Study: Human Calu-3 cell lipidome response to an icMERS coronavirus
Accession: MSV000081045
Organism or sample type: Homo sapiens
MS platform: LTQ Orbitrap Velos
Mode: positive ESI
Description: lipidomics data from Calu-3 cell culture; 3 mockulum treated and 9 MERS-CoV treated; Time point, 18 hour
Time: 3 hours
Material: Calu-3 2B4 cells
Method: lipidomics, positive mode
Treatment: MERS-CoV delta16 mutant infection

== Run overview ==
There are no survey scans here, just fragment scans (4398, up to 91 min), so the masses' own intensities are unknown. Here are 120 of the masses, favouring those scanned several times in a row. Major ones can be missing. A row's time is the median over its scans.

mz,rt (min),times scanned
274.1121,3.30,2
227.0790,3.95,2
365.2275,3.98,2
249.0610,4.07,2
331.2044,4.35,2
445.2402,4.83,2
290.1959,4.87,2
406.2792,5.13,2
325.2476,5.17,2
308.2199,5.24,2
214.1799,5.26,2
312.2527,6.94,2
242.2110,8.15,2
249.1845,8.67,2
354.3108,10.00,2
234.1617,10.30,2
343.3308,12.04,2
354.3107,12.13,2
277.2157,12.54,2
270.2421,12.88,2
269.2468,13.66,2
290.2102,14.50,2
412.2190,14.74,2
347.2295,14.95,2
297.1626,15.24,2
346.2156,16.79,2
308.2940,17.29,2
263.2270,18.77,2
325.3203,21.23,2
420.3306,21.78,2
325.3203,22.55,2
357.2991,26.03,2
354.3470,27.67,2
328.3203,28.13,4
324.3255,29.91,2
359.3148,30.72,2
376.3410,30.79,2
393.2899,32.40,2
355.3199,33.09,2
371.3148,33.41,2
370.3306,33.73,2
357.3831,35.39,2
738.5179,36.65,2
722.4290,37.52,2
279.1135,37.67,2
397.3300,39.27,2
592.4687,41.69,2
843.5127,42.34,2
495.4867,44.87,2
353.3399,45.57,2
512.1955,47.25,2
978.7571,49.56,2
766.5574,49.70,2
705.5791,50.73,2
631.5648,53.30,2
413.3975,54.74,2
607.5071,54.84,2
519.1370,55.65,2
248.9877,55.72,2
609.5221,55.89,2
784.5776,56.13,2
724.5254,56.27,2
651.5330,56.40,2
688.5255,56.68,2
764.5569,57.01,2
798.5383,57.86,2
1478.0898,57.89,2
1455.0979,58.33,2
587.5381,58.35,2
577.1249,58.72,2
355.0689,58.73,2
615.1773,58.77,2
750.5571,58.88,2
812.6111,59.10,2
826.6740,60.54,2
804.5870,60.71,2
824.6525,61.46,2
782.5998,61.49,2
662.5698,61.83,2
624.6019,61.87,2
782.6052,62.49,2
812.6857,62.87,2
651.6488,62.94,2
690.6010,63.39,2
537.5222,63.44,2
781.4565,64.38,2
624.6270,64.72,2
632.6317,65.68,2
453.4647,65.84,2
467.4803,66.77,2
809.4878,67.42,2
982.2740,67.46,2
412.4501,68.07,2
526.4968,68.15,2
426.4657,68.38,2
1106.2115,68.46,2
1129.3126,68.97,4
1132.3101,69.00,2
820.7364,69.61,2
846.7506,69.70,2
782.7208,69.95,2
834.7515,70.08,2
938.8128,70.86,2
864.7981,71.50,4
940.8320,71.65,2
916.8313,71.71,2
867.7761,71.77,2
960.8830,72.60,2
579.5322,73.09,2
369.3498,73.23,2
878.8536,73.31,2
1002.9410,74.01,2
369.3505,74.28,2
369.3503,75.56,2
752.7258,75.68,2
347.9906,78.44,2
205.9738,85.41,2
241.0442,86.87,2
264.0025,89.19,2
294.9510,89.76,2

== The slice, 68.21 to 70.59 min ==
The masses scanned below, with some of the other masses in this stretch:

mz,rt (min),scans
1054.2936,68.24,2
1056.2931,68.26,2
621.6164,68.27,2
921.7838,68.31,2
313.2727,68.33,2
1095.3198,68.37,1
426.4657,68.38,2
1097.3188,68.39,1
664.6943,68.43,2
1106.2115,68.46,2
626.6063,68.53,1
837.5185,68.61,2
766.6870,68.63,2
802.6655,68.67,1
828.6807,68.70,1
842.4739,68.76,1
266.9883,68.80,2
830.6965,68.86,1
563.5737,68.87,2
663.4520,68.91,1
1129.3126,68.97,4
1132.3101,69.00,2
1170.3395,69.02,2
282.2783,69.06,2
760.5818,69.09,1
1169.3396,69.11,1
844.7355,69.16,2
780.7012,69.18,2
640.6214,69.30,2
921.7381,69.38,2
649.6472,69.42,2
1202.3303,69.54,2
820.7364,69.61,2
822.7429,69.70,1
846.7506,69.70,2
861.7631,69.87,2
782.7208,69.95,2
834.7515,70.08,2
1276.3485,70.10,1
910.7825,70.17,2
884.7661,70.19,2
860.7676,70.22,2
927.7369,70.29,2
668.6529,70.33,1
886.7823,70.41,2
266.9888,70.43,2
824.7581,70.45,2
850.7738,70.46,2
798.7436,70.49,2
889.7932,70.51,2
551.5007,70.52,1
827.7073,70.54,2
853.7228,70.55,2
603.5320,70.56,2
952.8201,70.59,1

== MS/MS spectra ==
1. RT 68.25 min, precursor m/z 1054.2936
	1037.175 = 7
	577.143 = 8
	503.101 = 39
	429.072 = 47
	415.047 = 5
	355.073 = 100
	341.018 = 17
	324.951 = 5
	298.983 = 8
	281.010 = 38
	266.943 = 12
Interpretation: Likely siloxane background ion. A better scan would help confirm this.

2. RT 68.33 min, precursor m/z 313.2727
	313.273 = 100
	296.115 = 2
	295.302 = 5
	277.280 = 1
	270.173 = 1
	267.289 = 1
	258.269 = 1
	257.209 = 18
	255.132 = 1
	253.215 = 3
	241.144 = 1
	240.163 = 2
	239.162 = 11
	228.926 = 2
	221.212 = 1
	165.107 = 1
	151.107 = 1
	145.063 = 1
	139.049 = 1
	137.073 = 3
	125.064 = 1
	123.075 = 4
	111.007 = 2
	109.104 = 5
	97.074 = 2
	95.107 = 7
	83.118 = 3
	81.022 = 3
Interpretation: The ion is C19H37O3+. A better scan would help confirm this.

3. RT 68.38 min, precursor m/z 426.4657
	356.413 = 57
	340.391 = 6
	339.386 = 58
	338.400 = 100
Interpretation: The ion is C28H60NO+. A better scan would help confirm this.

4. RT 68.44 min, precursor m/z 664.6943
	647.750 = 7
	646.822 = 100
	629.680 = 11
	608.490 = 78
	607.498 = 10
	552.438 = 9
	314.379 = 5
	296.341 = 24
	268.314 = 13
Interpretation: Tentative composition C44H90NO2+. A better scan would help confirm this. Much of the strong signal is not assigned to this ion.

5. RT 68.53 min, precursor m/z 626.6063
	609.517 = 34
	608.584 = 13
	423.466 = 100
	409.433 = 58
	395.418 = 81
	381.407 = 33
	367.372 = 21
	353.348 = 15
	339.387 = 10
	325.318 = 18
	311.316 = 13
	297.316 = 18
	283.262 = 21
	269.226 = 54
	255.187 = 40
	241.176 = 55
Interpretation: Assigned product ions: 381.407 C26H53O+, 269.226 C20H29+. Tentative composition C39H80NO4+. Much of the strong signal is not assigned to this ion.

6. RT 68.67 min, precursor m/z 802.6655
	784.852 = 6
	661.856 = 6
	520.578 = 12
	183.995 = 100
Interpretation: Tentative composition C46H93NO7P+.

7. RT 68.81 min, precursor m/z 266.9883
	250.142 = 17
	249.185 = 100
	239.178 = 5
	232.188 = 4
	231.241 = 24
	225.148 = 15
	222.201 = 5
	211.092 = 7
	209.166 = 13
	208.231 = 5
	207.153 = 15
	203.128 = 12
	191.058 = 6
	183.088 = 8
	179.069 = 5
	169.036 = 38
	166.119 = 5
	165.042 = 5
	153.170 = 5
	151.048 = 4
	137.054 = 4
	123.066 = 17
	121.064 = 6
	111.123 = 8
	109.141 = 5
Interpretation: Likely inorganic or metal-containing ion. A better scan would help confirm this.

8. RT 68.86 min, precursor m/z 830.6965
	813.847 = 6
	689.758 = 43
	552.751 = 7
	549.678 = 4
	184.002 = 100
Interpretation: Tentative composition C48H97NO7P+.

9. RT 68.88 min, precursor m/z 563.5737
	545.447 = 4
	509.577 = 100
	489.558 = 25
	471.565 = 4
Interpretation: Tentative composition C38H75O2+. A better scan would help confirm this.

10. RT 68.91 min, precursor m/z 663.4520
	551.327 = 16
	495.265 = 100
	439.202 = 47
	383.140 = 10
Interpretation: Assigned ions: 551.327 C34H48O4P+, 495.265 C30H40O4P+, 439.202 C26H32O4P+. [M+H]+ of C42H63O4P; probably Tris(2,4-di-tert-butylphenyl)phosphate, CC(C)(C)c1ccc(OP(=O)(Oc2ccc(C(C)(C)C)cc2C(C)(C)C)Oc2ccc(C(C)(C)C)cc2C(C)(C)C)c(C(C)(C)C)c1 or a near isomer.
Possible structures for C42H63O4P [M+H]+ (probability): 0.43 Tris(2,4-di-tert-butylphenyl)phosphate, CC(C)(C)c1ccc(OP(=O)(Oc2ccc(C(C)(C)C)cc2C(C)(C)C)Oc2ccc(C(C)(C)C)cc2C(C)(C)C)c(C(C)(C)C)c1 | 0.03 tris(3,5-ditert-butylphenyl) phosphate, CC(C)(C)c1cc(OP(=O)(Oc2cc(C(C)(C)C)cc(C(C)(C)C)c2)Oc2cc(C(C)(C)C)cc(C(C)(C)C)c2)cc(C(C)(C)C)c1 | 0.54 other

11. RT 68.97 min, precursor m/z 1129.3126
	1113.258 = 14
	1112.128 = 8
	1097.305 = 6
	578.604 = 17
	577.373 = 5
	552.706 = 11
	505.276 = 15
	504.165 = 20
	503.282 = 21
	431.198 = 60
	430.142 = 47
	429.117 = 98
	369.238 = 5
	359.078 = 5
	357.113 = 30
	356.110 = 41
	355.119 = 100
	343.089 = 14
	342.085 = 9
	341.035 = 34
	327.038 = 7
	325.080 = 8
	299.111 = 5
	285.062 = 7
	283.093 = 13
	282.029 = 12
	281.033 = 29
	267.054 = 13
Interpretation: Likely siloxane background ion. A better scan would help confirm this.

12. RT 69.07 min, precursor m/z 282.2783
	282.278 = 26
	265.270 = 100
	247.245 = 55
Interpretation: The ion is C18H36NO+. A better scan would help confirm this. Much of the strong signal is not assigned to this ion.

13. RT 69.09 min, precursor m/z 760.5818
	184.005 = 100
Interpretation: Tentative composition C42H83NO8P+. A better scan would help confirm this.

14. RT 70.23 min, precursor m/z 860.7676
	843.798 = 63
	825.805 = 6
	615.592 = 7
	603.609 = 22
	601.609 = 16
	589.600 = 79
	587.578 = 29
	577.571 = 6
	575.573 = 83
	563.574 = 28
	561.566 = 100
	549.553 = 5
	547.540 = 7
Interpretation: Fragments: 603.609 C41H79O2+, 575.573 C39H75O2+, 563.574 C38H75O2+. Tentative composition C54H102NO6+.

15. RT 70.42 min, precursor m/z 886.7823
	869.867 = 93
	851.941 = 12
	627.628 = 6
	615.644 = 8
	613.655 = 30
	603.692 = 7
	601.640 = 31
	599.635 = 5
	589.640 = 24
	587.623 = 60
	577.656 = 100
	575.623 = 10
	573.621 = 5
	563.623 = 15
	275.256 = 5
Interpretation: Peaks explained: 627.628 C40H83O4+, 615.644 C43H83O+. Tentative composition C56H104NO6+.

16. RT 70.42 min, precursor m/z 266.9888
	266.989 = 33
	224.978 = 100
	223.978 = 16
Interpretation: Likely inorganic or metal-containing ion.

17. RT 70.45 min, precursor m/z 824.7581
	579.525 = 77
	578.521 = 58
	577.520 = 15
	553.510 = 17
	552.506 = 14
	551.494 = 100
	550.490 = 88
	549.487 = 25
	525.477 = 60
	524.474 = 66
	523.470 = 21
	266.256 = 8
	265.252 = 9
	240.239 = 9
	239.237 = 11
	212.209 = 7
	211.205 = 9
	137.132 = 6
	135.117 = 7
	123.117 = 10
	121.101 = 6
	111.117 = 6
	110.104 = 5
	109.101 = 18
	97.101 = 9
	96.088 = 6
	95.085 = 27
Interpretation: Tentative composition C51H100NO6+. The selected precursor is its M+2 isotope peak.

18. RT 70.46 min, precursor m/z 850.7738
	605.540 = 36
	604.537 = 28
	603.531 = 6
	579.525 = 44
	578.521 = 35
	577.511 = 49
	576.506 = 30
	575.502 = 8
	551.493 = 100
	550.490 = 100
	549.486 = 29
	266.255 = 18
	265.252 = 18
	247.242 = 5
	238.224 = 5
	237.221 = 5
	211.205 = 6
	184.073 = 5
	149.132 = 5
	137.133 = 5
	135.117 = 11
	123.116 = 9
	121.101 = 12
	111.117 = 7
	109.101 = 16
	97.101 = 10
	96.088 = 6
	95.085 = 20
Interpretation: Tentative composition C53H102NO6+. The selected precursor is its M+2 isotope peak.

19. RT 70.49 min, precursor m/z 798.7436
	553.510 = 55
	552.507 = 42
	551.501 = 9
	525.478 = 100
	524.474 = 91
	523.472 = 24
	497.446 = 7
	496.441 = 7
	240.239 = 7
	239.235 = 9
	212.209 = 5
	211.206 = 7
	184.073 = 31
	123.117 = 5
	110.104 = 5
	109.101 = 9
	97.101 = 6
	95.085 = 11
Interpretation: Small ions: 109.101 C8H13+, 97.101 C7H13+, 95.085 C7H11+.

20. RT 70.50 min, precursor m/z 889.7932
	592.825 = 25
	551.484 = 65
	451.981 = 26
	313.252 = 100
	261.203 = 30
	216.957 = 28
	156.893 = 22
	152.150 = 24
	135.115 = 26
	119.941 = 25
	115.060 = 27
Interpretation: Tentative composition C55H105N2O6+. This ion alone may not settle the call.

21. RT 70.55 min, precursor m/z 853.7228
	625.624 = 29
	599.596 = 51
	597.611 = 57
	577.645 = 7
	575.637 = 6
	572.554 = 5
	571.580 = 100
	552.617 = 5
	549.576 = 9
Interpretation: C53H98NaO6+; most likely C53H98O6 as [M+Na]+. No structure assigned. Class: Glycerolipids. A better scan would help confirm this.

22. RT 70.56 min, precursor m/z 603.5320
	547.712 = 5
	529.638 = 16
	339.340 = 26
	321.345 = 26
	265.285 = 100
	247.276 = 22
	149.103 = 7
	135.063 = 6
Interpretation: The ion is C39H71O4+. A better scan would help confirm this.

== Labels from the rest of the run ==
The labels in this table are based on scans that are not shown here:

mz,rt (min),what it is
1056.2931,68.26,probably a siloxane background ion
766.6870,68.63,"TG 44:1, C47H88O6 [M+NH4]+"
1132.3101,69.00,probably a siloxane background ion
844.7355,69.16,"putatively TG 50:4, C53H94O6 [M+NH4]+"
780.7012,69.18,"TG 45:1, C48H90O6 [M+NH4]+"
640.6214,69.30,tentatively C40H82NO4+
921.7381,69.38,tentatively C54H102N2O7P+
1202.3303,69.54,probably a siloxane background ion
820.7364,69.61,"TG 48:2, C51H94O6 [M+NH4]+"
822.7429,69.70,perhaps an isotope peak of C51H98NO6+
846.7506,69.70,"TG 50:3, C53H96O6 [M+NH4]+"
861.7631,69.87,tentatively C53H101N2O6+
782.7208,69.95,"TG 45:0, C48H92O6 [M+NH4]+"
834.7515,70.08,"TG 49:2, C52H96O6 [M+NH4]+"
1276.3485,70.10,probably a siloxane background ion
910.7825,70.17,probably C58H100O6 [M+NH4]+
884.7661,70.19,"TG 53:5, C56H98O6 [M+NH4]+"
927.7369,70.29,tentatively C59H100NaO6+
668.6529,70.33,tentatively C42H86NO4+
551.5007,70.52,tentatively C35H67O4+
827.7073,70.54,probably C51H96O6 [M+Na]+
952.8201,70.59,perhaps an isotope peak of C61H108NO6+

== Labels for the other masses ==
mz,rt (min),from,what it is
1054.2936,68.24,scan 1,probably a siloxane background ion
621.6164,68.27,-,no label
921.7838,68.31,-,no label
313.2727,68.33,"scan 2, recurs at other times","probably C19H37O3+ (perhaps background, or a peak's tail)"
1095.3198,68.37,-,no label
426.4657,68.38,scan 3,probably C28H60NO+
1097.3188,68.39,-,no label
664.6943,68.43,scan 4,tentatively C44H90NO2+ (the spectrum may be mixed)
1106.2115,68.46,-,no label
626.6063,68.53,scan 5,tentatively C39H80NO4+ (the spectrum may be mixed)
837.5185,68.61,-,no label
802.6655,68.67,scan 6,tentatively C46H93NO7P+
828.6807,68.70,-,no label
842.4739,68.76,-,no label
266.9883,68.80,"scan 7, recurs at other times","probably an inorganic or metal-containing ion (perhaps background, or a peak's tail)"
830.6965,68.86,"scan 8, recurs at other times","tentatively C48H97NO7P+ (perhaps background, or a peak's tail)"
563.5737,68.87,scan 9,tentatively C38H75O2+
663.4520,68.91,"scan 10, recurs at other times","likely Tris(2,4-di-tert-butylphenyl)phosphate or an isomer, C42H63O4P [M+H]+, usually a lab contaminant (perhaps background, or a peak's tail)"
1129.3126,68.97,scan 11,probably a siloxane background ion
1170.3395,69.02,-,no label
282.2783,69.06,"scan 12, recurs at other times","probably C18H36NO+ (the spectrum may be mixed) (perhaps background, or a peak's tail)"
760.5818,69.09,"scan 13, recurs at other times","tentatively C42H83NO8P+ (perhaps background, or a peak's tail)"
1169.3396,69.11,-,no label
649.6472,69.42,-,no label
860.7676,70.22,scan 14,tentatively C54H102NO6+
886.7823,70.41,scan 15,tentatively C56H104NO6+
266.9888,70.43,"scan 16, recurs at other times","probably an inorganic or metal-containing ion (perhaps background, or a peak's tail)"
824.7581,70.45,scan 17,perhaps an isotope peak of C51H100NO6+
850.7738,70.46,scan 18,perhaps an isotope peak of C53H102NO6+
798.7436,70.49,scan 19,no label
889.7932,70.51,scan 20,tentatively C55H105N2O6+
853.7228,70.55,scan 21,probably C53H98O6 [M+Na]+
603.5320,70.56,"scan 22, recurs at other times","probably C39H71O4+ (perhaps background, or a peak's tail)"